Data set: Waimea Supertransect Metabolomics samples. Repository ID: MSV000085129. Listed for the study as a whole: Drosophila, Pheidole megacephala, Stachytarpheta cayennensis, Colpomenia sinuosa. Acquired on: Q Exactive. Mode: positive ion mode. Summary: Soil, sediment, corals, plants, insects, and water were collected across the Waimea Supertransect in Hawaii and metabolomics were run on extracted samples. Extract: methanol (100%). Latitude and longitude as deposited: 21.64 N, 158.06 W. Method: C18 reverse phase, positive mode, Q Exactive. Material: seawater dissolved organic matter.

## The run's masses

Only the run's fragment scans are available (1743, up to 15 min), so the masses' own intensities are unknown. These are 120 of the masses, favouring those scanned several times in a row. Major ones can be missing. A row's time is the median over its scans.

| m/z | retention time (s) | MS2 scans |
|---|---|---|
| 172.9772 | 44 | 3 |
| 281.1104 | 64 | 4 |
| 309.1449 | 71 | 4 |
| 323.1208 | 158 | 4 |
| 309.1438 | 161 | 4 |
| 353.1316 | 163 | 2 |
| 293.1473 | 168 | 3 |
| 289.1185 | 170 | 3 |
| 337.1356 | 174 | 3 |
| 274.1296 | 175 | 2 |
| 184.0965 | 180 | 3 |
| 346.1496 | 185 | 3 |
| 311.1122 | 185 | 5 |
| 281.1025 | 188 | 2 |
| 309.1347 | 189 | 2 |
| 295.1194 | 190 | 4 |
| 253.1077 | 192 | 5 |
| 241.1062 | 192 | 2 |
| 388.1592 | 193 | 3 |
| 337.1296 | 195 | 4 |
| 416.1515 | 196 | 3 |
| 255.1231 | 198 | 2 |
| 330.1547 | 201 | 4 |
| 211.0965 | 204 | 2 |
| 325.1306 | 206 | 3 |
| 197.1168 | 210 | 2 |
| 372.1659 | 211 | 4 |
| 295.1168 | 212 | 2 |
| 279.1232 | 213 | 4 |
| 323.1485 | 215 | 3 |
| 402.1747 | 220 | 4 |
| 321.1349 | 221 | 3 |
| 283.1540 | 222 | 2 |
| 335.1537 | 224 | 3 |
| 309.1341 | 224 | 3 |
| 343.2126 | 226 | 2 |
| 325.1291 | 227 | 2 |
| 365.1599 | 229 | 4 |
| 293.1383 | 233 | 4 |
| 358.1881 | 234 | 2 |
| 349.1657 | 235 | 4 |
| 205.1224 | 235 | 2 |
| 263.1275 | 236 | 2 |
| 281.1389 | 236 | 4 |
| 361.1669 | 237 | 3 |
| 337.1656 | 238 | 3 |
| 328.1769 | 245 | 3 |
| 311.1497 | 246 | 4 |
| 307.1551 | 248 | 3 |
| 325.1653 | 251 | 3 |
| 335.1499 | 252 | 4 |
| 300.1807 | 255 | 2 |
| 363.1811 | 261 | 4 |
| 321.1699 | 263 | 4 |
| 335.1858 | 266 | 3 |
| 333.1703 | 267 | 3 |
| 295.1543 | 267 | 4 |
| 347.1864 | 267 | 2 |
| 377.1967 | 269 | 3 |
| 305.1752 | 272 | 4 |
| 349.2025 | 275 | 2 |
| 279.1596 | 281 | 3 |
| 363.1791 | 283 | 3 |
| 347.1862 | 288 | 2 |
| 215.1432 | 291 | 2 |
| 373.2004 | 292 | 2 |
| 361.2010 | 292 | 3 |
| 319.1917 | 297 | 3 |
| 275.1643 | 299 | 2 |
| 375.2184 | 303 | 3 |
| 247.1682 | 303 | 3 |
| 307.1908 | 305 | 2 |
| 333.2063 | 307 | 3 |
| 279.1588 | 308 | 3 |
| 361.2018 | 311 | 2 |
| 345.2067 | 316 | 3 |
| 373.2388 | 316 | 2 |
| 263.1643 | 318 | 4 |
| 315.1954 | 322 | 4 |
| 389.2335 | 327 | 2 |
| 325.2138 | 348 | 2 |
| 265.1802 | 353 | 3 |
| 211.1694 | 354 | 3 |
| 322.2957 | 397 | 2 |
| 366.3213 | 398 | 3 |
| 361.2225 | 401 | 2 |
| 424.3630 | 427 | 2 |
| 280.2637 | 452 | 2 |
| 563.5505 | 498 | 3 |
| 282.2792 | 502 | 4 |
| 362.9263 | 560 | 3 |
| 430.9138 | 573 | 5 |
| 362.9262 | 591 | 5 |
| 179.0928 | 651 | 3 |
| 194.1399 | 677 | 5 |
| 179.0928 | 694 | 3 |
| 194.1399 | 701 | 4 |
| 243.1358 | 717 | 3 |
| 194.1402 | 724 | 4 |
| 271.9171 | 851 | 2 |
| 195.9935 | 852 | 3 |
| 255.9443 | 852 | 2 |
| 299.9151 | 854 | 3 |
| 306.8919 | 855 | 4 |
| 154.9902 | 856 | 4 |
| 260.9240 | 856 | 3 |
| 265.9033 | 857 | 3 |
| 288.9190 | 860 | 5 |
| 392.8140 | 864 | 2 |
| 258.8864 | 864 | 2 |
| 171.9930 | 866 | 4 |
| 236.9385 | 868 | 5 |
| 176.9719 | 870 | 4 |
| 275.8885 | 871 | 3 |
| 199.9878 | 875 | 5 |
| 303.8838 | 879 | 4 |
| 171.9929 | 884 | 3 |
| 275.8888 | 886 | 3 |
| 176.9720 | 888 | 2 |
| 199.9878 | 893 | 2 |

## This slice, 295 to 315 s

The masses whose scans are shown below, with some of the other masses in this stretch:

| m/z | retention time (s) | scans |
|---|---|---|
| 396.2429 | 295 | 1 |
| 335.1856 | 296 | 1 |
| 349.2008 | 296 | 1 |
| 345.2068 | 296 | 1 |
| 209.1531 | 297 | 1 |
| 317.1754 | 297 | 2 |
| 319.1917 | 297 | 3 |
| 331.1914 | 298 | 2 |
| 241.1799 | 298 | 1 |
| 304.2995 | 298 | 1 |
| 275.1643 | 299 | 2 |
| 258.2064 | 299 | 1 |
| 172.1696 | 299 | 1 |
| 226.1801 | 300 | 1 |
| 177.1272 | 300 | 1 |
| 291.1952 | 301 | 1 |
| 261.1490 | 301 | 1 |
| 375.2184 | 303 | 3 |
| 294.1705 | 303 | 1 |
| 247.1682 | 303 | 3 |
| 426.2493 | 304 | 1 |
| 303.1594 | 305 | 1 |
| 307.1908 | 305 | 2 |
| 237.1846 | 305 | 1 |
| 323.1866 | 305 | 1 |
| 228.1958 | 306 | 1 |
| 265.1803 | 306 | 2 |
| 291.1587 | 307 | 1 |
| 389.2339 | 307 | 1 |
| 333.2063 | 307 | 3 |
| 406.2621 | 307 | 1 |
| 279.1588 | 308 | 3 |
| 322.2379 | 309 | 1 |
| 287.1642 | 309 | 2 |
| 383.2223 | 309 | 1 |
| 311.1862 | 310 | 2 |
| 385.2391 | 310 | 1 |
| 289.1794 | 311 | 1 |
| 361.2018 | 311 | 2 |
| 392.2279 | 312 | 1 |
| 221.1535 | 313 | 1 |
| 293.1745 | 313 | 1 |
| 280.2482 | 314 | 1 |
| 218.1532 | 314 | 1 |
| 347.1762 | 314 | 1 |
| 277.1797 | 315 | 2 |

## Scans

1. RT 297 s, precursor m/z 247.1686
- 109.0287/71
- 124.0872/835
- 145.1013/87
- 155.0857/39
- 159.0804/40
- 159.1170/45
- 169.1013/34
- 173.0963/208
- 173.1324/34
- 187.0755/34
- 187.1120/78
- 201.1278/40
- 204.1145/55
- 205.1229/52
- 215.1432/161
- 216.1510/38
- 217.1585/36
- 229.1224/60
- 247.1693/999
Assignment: Ion formula C16H23O2+; adduct and structure open.

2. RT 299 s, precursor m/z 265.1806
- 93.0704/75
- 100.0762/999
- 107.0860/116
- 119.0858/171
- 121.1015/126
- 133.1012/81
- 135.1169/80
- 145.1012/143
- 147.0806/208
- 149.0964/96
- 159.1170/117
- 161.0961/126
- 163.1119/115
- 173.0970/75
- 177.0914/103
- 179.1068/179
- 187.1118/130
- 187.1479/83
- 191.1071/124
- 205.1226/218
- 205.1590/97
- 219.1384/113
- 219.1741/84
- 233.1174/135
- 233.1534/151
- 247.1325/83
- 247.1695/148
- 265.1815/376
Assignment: Ion formula C16H25O3+; adduct and structure open.
Assigned peaks: 265.1815 precursor; 247.1695 C16H23O2+; 233.1534 C15H21O2+; 219.1741 C15H23O+; 219.1384 C14H19O2+; 205.1590 C14H21O+; 205.1226 C13H17O2+; 191.1071 C12H15O2+; 187.1479 C14H19+; 187.1118 C13H15O+; 179.1068 C11H15O2+; 177.0914 C11H13O2+; 163.1119 C11H15O+; 161.0961 C11H13O+; 159.1170 C12H15+; 149.0964 C10H13O+; 147.0806 C10H11O+; 145.1012 C11H13+; 135.1169 C10H15+; 133.1012 C10H13+; 121.1015 C9H13+; 119.0858 C9H11+; 107.0860 C8H11+; 93.0704 C7H9+

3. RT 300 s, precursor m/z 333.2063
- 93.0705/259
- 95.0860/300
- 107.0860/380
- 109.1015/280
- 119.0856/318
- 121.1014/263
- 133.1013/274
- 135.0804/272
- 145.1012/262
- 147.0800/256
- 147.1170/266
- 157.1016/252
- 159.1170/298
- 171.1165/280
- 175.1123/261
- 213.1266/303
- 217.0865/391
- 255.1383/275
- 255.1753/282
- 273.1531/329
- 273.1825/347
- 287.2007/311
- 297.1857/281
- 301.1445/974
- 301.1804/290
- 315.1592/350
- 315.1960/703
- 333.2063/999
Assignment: Ion C20H29O4+, likely [M+H]+ of C20H28O4; structure open.
Assigned peaks: 333.2063 precursor; 315.1960 C20H27O3+; 301.1804 C19H25O3+; 297.1857 C20H25O2+; 287.2007 C19H27O2+; 255.1753 C18H23O+; 255.1383 C17H19O2+; 217.0865 C13H13O3+; 175.1123 C12H15O+; 171.1165 C13H15+; 159.1170 C12H15+; 157.1016 C12H13+; 147.1170 C11H15+; 147.0800 C10H11O+; 145.1012 C11H13+; 135.0804 C9H11O+; 133.1013 C10H13+; 121.1014 C9H13+; 119.0856 C9H11+; 109.1015 C8H13+; 107.0860 C8H11+; 95.0860 C7H11+; 93.0705 C7H9+

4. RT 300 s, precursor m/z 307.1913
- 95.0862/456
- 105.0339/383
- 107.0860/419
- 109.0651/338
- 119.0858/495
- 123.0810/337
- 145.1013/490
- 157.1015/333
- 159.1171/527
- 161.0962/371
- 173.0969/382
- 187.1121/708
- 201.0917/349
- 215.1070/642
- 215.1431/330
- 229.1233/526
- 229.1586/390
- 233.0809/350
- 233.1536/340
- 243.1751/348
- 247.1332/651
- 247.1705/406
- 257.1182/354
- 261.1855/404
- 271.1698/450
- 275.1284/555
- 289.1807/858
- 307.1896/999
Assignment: Ion formula C18H27O4+; adduct and structure open.
Assigned peaks: 307.1896 precursor; 289.1807 C18H25O3+; 271.1698 C18H23O2+; 261.1855 C17H25O2+; 247.1705 C16H23O2+; 247.1332 C15H19O3+; 243.1751 C17H23O+; 233.1536 C15H21O2+; 229.1586 C16H21O+; 229.1233 C15H17O2+; 215.1431 C15H19O+; 187.1121 C13H15O+; 173.0969 C12H13O+; 161.0962 C11H13O+; 159.1171 C12H15+; 157.1015 C12H13+; 145.1013 C11H13+; 123.0810 C8H11O+; 119.0858 C9H11+; 109.0651 C7H9O+; 107.0860 C8H11+; 105.0339 C7H5O+; 95.0862 C7H11+

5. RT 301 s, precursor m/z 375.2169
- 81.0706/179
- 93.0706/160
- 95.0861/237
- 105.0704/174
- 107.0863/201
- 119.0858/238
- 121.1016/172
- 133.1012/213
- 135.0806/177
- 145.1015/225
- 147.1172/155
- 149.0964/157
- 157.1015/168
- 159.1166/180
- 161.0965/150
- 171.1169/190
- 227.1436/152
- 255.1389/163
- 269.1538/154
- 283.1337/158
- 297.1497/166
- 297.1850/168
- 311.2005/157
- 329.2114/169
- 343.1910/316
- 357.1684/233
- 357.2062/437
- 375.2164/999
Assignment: Ion formula C22H31O5+; adduct and structure open.
Assigned peaks: 375.2164 precursor; 357.2062 C22H29O4+; 343.1910 C21H27O4+; 329.2114 C21H29O3+; 311.2005 C21H27O2+; 297.1850 C20H25O2+; 297.1497 C19H21O3+; 269.1538 C18H21O2+; 255.1389 C17H19O2+; 227.1436 C16H19O+; 171.1169 C13H15+; 161.0965 C11H13O+; 159.1166 C12H15+; 157.1015 C12H13+; 149.0964 C10H13O+; 147.1172 C11H15+; 145.1015 C11H13+; 135.0806 C9H11O+; 133.1012 C10H13+; 121.1016 C9H13+; 119.0858 C9H11+; 107.0863 C8H11+; 105.0704 C8H9+; 95.0861 C7H11+; 93.0706 C7H9+; 81.0706 C6H9+

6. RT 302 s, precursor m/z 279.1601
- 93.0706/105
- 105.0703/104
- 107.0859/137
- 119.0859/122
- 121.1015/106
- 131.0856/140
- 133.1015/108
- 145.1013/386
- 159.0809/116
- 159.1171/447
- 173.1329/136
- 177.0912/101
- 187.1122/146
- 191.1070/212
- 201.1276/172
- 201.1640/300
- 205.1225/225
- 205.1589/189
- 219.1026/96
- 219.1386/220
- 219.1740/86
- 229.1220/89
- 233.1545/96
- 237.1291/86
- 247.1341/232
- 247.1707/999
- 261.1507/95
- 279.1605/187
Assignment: Ion C16H23O4+, likely [M+H]+ of C16H22O4; structure open.
Assigned peaks: 279.1605 precursor; 261.1507 C16H21O3+; 247.1341 C15H19O3+; 233.1545 C15H21O2+; 229.1220 C15H17O2+; 219.1386 C14H19O2+; 219.1026 C13H15O3+; 205.1589 C14H21O+; 205.1225 C13H17O2+; 201.1640 C15H21+; 201.1276 C14H17O+; 191.1070 C12H15O2+; 187.1122 C13H15O+; 177.0912 C11H13O2+; 173.1329 C13H17+; 159.1171 C12H15+; 159.0809 C11H11O+; 145.1013 C11H13+; 133.1015 C10H13+; 131.0856 C10H11+; 121.1015 C9H13+; 119.0859 C9H11+; 107.0859 C8H11+; 105.0703 C8H9+; 93.0706 C7H9+

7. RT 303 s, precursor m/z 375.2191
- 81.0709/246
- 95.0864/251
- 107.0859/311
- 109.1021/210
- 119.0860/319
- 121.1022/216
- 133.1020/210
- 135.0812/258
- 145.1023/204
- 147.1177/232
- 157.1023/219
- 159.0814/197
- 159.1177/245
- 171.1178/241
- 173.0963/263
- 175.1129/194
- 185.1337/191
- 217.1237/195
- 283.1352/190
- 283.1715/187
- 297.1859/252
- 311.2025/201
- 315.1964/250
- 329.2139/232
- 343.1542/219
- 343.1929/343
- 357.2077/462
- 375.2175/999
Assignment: Best ion formula, uncertain: C22H31O5+.
Assigned peaks: 375.2175 precursor; 357.2077 C22H29O4+; 343.1929 C21H27O4+; 329.2139 C21H29O3+; 315.1964 C20H27O3+; 311.2025 C21H27O2+; 297.1859 C20H25O2+; 283.1715 C19H23O2+; 217.1237 C14H17O2+; 185.1337 C14H17+; 175.1129 C12H15O+; 173.0963 C12H13O+; 171.1178 C13H15+; 159.1177 C12H15+; 159.0814 C11H11O+; 157.1023 C12H13+; 147.1177 C11H15+; 145.1023 C11H13+; 135.0812 C9H11O+; 133.1020 C10H13+; 121.1022 C9H13+; 119.0860 C9H11+; 109.1021 C8H13+; 107.0859 C8H11+; 95.0864 C7H11+; 81.0709 C6H9+

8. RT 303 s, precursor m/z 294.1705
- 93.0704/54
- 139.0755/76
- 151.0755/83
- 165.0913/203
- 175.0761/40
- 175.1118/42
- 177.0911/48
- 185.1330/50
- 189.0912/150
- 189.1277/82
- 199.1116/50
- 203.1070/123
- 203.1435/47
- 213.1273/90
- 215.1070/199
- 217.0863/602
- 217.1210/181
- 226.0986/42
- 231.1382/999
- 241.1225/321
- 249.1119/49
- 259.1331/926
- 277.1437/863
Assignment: Ion C16H24NO4+, likely [M+NH4]+ of C16H20O4; structure open.
Assigned peaks: 277.1437 C16H21O4+; 259.1331 C16H19O3+; 249.1119 C14H17O4+; 241.1225 C16H17O2+; 231.1382 C15H19O2+; 217.0863 C13H13O3+; 215.1070 C14H15O2+; 213.1273 C15H17O+; 203.1435 C14H19O+; 203.1070 C13H15O2+; 199.1116 C14H15O+; 189.1277 C13H17O+; 189.0912 C12H13O2+; 185.1330 C14H17+; 177.0911 C11H13O2+; 175.1118 C12H15O+; 175.0761 C11H11O2+; 165.0913 C10H13O2+; 151.0755 C9H11O2+; 139.0755 C8H11O2+; 93.0704 C7H9+
Candidates for C16H20O4 [M+NH4]+, with the chance of each: 0.24 CC1=C(C)C(=O)C(CCC2(C)CCC(=O)O2)=C(C)C1=O; 0.16 CC(=CCC1=C(C)C(=O)C(C)=C(C)C1=O)CCC(=O)O; 0.60 none of these

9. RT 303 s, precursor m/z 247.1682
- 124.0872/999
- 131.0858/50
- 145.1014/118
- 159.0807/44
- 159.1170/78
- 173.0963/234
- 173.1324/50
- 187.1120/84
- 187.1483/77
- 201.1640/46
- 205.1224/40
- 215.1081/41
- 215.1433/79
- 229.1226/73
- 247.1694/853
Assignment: Ion formula C16H23O2+; adduct and structure open.

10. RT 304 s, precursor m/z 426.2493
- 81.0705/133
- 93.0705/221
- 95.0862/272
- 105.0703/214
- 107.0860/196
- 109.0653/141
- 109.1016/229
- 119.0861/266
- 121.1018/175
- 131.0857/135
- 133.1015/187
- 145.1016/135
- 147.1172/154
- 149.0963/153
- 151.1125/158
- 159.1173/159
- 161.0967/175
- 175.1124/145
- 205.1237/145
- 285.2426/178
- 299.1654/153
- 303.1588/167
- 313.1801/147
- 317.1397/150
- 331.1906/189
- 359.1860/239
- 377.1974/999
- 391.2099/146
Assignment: Ion C22H36NO7+, likely [M+NH4]+ of C22H32O7; structure open.
Assigned peaks: 377.1974 C21H29O6+; 359.1860 C21H27O5+; 331.1906 C20H27O4+; 313.1801 C20H25O3+; 299.1654 C19H23O3+; 285.2426 C17H33O3+; 205.1237 C13H17O2+; 175.1124 C12H15O+; 161.0967 C11H13O+; 159.1173 C12H15+; 151.1125 C10H15O+; 149.0963 C10H13O+; 147.1172 C11H15+; 145.1016 C11H13+; 133.1015 C10H13+; 131.0857 C10H11+; 121.1018 C9H13+; 119.0861 C9H11+; 109.1016 C8H13+; 109.0653 C7H9O+; 107.0860 C8H11+; 105.0703 C8H9+; 95.0862 C7H11+; 93.0705 C7H9+; 81.0705 C6H9+
Candidates for C22H32O7 [M+NH4]+, with the chance of each: 0.31 CC(=O)OC1C(O)C2C(C)C3=CC(=O)OC3(O)CC2C2(C)CCCC(C)(CO)C12; 0.69 none of these

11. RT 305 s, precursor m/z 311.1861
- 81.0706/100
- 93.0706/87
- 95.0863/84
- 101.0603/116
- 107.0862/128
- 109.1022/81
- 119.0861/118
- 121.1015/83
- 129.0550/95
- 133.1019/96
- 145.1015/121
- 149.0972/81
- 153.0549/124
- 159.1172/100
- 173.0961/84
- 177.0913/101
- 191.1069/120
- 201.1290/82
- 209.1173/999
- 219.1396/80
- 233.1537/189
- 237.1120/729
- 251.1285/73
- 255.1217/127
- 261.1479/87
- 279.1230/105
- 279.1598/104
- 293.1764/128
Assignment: Best ion formula, uncertain: C17H27O5+.
Assigned peaks: 293.1764 C17H25O4+; 279.1598 C16H23O4+; 261.1479 C16H21O3+; 251.1285 C14H19O4+; 237.1120 C13H17O4+; 233.1537 C15H21O2+; 219.1396 C14H19O2+; 209.1173 C12H17O3+; 201.1290 C14H17O+; 191.1069 C12H15O2+; 177.0913 C11H13O2+; 159.1172 C12H15+; 153.0549 C8H9O3+; 149.0972 C10H13O+; 145.1015 C11H13+; 133.1019 C10H13+; 129.0550 C6H9O3+; 121.1015 C9H13+; 119.0861 C9H11+; 109.1022 C8H13+; 107.0862 C8H11+; 101.0603 C5H9O2+; 95.0863 C7H11+; 93.0706 C7H9+; 81.0706 C6H9+

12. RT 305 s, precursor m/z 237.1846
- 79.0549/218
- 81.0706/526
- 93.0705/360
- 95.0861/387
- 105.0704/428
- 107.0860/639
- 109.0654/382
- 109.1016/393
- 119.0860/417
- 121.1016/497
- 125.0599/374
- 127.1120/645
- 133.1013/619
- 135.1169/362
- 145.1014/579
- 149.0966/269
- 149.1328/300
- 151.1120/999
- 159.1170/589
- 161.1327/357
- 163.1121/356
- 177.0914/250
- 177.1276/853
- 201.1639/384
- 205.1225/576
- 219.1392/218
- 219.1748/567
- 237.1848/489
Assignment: Ion C15H25O2+, likely [M+H]+ of C15H24O2; structure open.
Assigned peaks: 237.1848 precursor; 219.1748 C15H23O+; 201.1639 C15H21+; 177.1276 C12H17O+; 163.1121 C11H15O+; 161.1327 C12H17+; 159.1170 C12H15+; 151.1120 C10H15O+; 149.1328 C11H17+; 149.0966 C10H13O+; 135.1169 C10H15+; 133.1013 C10H13+; 127.1120 C8H15O+; 125.0599 C7H9O2+; 121.1016 C9H13+; 119.0860 C9H11+; 109.1016 C8H13+; 109.0654 C7H9O+; 107.0860 C8H11+; 105.0704 C8H9+; 95.0861 C7H11+; 93.0705 C7H9+; 81.0706 C6H9+; 79.0549 C6H7+

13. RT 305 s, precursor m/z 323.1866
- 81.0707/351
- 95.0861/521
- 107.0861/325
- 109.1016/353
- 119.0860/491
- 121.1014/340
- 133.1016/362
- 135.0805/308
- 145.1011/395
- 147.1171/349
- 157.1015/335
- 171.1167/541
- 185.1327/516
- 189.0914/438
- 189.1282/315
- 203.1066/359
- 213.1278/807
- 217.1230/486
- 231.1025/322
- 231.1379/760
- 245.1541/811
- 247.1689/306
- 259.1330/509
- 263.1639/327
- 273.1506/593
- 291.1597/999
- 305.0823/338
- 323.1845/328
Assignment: Ion formula C18H27O5+; adduct and structure open. This ion alone may not settle the call.
Assigned peaks: 323.1845 precursor; 291.1597 C17H23O4+; 273.1506 C17H21O3+; 263.1639 C16H23O3+; 259.1330 C16H19O3+; 247.1689 C16H23O2+; 245.1541 C16H21O2+; 231.1379 C15H19O2+; 217.1230 C14H17O2+; 213.1278 C15H17O+; 203.1066 C13H15O2+; 189.1282 C13H17O+; 189.0914 C12H13O2+; 185.1327 C14H17+; 171.1167 C13H15+; 157.1015 C12H13+; 147.1171 C11H15+; 145.1011 C11H13+; 135.0805 C9H11O+; 133.1016 C10H13+; 121.1014 C9H13+; 119.0860 C9H11+; 109.1016 C8H13+; 107.0861 C8H11+; 95.0861 C7H11+; 81.0707 C6H9+

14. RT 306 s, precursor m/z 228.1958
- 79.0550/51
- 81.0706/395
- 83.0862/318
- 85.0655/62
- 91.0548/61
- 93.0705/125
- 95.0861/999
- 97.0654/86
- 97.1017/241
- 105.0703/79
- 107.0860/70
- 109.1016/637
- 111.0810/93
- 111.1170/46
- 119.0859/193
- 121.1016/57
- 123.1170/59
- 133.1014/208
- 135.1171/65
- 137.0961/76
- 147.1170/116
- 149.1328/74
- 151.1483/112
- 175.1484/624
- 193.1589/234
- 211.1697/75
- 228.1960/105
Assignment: Ion formula C13H26NO2+; adduct and structure open.
Assigned peaks: 228.1960 precursor; 211.1697 C13H23O2+; 193.1589 C13H21O+; 175.1484 C13H19+; 151.1483 C11H19+; 149.1328 C11H17+; 147.1170 C11H15+; 135.1171 C10H15+; 133.1014 C10H13+; 123.1170 C9H15+; 121.1016 C9H13+; 119.0859 C9H11+; 111.1170 C8H15+; 111.0810 C7H11O+; 109.1016 C8H13+; 107.0860 C8H11+; 105.0703 C8H9+; 97.1017 C7H13+; 97.0654 C6H9O+; 95.0861 C7H11+; 93.0705 C7H9+; 91.0548 C7H7+; 85.0655 C5H9O+; 83.0862 C6H11+; 81.0706 C6H9+; 79.0550 C6H7+

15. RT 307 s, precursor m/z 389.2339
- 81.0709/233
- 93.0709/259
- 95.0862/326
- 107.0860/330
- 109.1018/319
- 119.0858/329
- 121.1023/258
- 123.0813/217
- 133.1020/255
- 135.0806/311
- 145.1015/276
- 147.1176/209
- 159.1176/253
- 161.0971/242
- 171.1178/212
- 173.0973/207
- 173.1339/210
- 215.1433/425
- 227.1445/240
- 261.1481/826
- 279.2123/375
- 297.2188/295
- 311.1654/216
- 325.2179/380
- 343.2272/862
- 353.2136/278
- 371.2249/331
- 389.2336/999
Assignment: Best ion formula, uncertain: C23H33O5+.
Assigned peaks: 389.2336 precursor; 371.2249 C23H31O4+; 353.2136 C23H29O3+; 343.2272 C22H31O3+; 325.2179 C22H29O2+; 311.1654 C20H23O3+; 279.2123 C21H27+; 261.1481 C16H21O3+; 227.1445 C16H19O+; 215.1433 C15H19O+; 173.1339 C13H17+; 173.0973 C12H13O+; 171.1178 C13H15+; 161.0971 C11H13O+; 159.1176 C12H15+; 147.1176 C11H15+; 145.1015 C11H13+; 135.0806 C9H11O+; 133.1020 C10H13+; 123.0813 C8H11O+; 121.1023 C9H13+; 119.0858 C9H11+; 109.1018 C8H13+; 107.0860 C8H11+; 95.0862 C7H11+; 93.0709 C7H9+; 81.0709 C6H9+

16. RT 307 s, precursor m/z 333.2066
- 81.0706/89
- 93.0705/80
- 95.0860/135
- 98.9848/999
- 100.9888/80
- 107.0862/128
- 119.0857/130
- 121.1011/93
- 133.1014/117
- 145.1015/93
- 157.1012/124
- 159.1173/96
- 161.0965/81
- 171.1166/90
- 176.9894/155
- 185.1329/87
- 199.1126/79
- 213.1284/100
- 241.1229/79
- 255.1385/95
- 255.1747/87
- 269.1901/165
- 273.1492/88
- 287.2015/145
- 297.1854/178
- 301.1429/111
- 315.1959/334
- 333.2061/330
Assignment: Ion formula C20H29O4+; adduct and structure open.
Assigned peaks: 333.2061 precursor; 315.1959 C20H27O3+; 297.1854 C20H25O2+; 287.2015 C19H27O2+; 273.1492 C17H21O3+; 269.1901 C19H25O+; 255.1747 C18H23O+; 255.1385 C17H19O2+; 213.1284 C15H17O+; 199.1126 C14H15O+; 185.1329 C14H17+; 171.1166 C13H15+; 161.0965 C11H13O+; 159.1173 C12H15+; 157.1012 C12H13+; 145.1015 C11H13+; 133.1014 C10H13+; 121.1011 C9H13+; 119.0857 C9H11+; 107.0862 C8H11+; 95.0860 C7H11+; 93.0705 C7H9+; 81.0706 C6H9+

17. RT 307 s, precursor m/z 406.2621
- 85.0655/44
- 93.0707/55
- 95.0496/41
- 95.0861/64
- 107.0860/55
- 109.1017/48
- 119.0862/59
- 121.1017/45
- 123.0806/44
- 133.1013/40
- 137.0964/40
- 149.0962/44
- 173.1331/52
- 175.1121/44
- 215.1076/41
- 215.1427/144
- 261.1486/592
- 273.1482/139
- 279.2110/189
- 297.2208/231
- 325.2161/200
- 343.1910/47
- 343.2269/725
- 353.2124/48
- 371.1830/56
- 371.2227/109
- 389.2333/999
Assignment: Fragments with one fitting formula: 173.1331 C13H17+, 119.0862 C9H11+, 107.0860 C8H11+, 95.0861 C7H11+, 93.0707 C7H9+.

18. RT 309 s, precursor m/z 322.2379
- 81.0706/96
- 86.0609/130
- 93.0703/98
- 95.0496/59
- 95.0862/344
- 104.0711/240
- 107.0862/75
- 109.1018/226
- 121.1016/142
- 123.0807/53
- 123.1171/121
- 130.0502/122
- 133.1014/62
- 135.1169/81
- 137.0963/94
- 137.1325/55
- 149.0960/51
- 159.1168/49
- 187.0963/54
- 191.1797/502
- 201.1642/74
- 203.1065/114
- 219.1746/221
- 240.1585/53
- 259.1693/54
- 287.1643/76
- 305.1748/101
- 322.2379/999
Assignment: Ion formula C19H32NO3+; adduct and structure open.
Assigned peaks: 322.2379 precursor; 259.1693 C17H23O2+; 219.1746 C15H23O+; 201.1642 C15H21+; 191.1797 C14H23+; 159.1168 C12H15+; 149.0960 C10H13O+; 137.1325 C10H17+; 137.0963 C9H13O+; 135.1169 C10H15+; 133.1014 C10H13+; 130.0502 C5H8NO3+; 123.1171 C9H15+; 123.0807 C8H11O+; 121.1016 C9H13+; 109.1018 C8H13+; 107.0862 C8H11+; 104.0711 C4H10NO2+; 95.0862 C7H11+; 95.0496 C6H7O+; 93.0703 C7H9+; 86.0609 C4H8NO+; 81.0706 C6H9+

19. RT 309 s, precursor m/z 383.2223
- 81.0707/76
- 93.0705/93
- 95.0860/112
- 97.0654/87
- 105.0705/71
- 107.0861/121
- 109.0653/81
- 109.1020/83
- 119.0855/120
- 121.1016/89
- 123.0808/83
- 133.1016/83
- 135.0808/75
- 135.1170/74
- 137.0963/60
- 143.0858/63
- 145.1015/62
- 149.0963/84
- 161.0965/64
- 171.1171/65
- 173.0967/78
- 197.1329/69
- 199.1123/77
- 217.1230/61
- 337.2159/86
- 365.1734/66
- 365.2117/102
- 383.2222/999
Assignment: Ion formula C24H31O4+; adduct and structure open.
Assigned peaks: 383.2222 precursor; 365.2117 C24H29O3+; 337.2159 C23H29O2+; 217.1230 C14H17O2+; 199.1123 C14H15O+; 197.1329 C15H17+; 173.0967 C12H13O+; 171.1171 C13H15+; 161.0965 C11H13O+; 149.0963 C10H13O+; 145.1015 C11H13+; 143.0858 C11H11+; 137.0963 C9H13O+; 135.1170 C10H15+; 135.0808 C9H11O+; 133.1016 C10H13+; 123.0808 C8H11O+; 121.1016 C9H13+; 119.0855 C9H11+; 109.1020 C8H13+; 109.0653 C7H9O+; 107.0861 C8H11+; 105.0705 C8H9+; 97.0654 C6H9O+; 95.0860 C7H11+; 93.0705 C7H9+; 81.0707 C6H9+

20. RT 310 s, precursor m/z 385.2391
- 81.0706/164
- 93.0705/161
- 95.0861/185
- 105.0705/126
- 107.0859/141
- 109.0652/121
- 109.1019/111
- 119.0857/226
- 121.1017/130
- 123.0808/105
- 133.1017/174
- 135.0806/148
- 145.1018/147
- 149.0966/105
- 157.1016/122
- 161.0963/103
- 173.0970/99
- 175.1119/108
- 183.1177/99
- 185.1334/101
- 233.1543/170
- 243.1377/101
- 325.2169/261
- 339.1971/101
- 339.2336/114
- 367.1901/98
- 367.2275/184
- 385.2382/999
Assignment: Best ion formula, uncertain: C24H33O4+.
Assigned peaks: 385.2382 precursor; 367.2275 C24H31O3+; 339.2336 C23H31O2+; 339.1971 C22H27O3+; 325.2169 C22H29O2+; 243.1377 C16H19O2+; 233.1543 C15H21O2+; 185.1334 C14H17+; 183.1177 C14H15+; 175.1119 C12H15O+; 173.0970 C12H13O+; 161.0963 C11H13O+; 157.1016 C12H13+; 149.0966 C10H13O+; 145.1018 C11H13+; 135.0806 C9H11O+; 133.1017 C10H13+; 123.0808 C8H11O+; 121.1017 C9H13+; 119.0857 C9H11+; 109.1019 C8H13+; 109.0652 C7H9O+; 107.0859 C8H11+; 105.0705 C8H9+; 95.0861 C7H11+; 93.0705 C7H9+; 81.0706 C6H9+

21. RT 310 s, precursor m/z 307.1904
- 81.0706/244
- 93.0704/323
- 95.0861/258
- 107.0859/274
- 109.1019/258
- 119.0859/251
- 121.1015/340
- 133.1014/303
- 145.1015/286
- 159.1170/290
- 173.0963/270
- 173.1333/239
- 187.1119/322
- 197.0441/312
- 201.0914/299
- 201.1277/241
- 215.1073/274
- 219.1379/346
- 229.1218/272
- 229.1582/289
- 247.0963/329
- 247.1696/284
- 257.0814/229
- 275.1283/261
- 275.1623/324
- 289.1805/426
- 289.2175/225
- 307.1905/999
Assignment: Ion formula C18H27O4+; adduct and structure open.
Assigned peaks: 307.1905 precursor; 289.1805 C18H25O3+; 247.1696 C16H23O2+; 229.1582 C16H21O+; 229.1218 C15H17O2+; 219.1379 C14H19O2+; 201.1277 C14H17O+; 187.1119 C13H15O+; 173.1333 C13H17+; 173.0963 C12H13O+; 159.1170 C12H15+; 145.1015 C11H13+; 133.1014 C10H13+; 121.1015 C9H13+; 119.0859 C9H11+; 109.1019 C8H13+; 107.0859 C8H11+; 95.0861 C7H11+; 93.0704 C7H9+; 81.0706 C6H9+

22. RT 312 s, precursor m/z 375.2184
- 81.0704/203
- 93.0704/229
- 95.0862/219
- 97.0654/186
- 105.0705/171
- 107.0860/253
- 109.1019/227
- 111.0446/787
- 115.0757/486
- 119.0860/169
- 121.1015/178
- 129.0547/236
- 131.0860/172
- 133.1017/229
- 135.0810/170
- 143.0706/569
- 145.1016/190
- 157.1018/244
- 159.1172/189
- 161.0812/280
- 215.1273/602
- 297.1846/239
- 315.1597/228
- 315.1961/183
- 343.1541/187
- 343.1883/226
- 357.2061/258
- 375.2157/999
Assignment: Ion C22H31O5+, likely [M+H]+ of C22H30O5; structure open.
Assigned peaks: 375.2157 precursor; 357.2061 C22H29O4+; 315.1961 C20H27O3+; 315.1597 C19H23O4+; 297.1846 C20H25O2+; 215.1273 C11H19O4+; 161.0812 C7H13O4+; 159.1172 C12H15+; 157.1018 C12H13+; 145.1016 C11H13+; 143.0706 C7H11O3+; 135.0810 C9H11O+; 133.1017 C10H13+; 131.0860 C10H11+; 129.0547 C6H9O3+; 121.1015 C9H13+; 119.0860 C9H11+; 115.0757 C6H11O2+; 111.0446 C6H7O2+; 109.1019 C8H13+; 107.0860 C8H11+; 105.0705 C8H9+; 97.0654 C6H9O+; 95.0862 C7H11+; 93.0704 C7H9+; 81.0704 C6H9+

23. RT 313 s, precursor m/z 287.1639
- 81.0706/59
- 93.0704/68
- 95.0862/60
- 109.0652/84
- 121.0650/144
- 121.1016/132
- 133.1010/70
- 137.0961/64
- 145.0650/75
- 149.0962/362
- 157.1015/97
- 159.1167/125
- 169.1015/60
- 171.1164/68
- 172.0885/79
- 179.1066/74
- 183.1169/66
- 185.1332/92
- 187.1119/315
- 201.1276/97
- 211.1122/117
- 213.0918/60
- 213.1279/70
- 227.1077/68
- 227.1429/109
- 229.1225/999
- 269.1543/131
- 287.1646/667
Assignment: Best ion formula, uncertain: C16H24NaO3+. This ion alone may not settle the call.

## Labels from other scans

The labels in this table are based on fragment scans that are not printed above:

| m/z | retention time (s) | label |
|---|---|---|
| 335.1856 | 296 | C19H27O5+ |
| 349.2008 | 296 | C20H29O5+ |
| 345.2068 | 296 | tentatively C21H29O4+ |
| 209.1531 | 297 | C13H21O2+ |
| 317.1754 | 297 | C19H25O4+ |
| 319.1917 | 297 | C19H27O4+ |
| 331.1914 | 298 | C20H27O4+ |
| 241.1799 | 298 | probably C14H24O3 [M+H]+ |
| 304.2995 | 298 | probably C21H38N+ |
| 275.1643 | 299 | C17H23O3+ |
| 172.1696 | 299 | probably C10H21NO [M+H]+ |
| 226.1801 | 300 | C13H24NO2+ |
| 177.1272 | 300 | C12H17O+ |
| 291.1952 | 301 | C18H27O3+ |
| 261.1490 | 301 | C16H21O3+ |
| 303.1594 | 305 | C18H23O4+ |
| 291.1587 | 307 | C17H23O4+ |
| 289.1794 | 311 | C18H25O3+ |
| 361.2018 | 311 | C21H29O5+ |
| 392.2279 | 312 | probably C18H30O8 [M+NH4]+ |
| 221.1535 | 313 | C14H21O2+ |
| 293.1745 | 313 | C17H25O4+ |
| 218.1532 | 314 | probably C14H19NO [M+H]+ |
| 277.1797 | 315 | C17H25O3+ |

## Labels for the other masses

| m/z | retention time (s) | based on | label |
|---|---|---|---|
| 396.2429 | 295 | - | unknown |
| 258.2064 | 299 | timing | probably [M+NH4]+ of the molecule that gives 241.1799 (C14H24O3) |
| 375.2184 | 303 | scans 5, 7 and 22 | probably C22H30O5 [M+H]+ |
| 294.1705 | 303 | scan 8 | probably C16H20O4 [M+NH4]+ |
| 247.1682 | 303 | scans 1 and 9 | probably C16H23O2+ |
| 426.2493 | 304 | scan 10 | probably C22H32O7 [M+NH4]+ |
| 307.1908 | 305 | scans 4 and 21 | C18H27O4+ |
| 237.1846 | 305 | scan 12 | probably C15H24O2 [M+H]+ |
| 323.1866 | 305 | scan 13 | probably C18H27O5+ |
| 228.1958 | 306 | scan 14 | C13H26NO2+ |
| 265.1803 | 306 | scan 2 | C16H25O3+ |
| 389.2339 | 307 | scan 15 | tentatively C23H33O5+ |
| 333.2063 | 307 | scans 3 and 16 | probably C20H28O4 [M+H]+ |
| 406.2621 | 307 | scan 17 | unknown |
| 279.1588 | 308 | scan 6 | probably C16H22O4 [M+H]+ |
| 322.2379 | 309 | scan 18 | C19H32NO3+ |
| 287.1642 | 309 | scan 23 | tentatively C16H24NaO3+ |
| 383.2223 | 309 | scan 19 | C24H31O4+ |
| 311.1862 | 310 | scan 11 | tentatively C17H27O5+ |
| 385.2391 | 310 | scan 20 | tentatively C24H33O4+ |
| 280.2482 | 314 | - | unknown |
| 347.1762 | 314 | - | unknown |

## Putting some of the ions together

- At 298 s, 2 masses probably come from one molecule, C14H24O3: 241.1799 [M+H]+ and 258.2064 [M+NH4]+.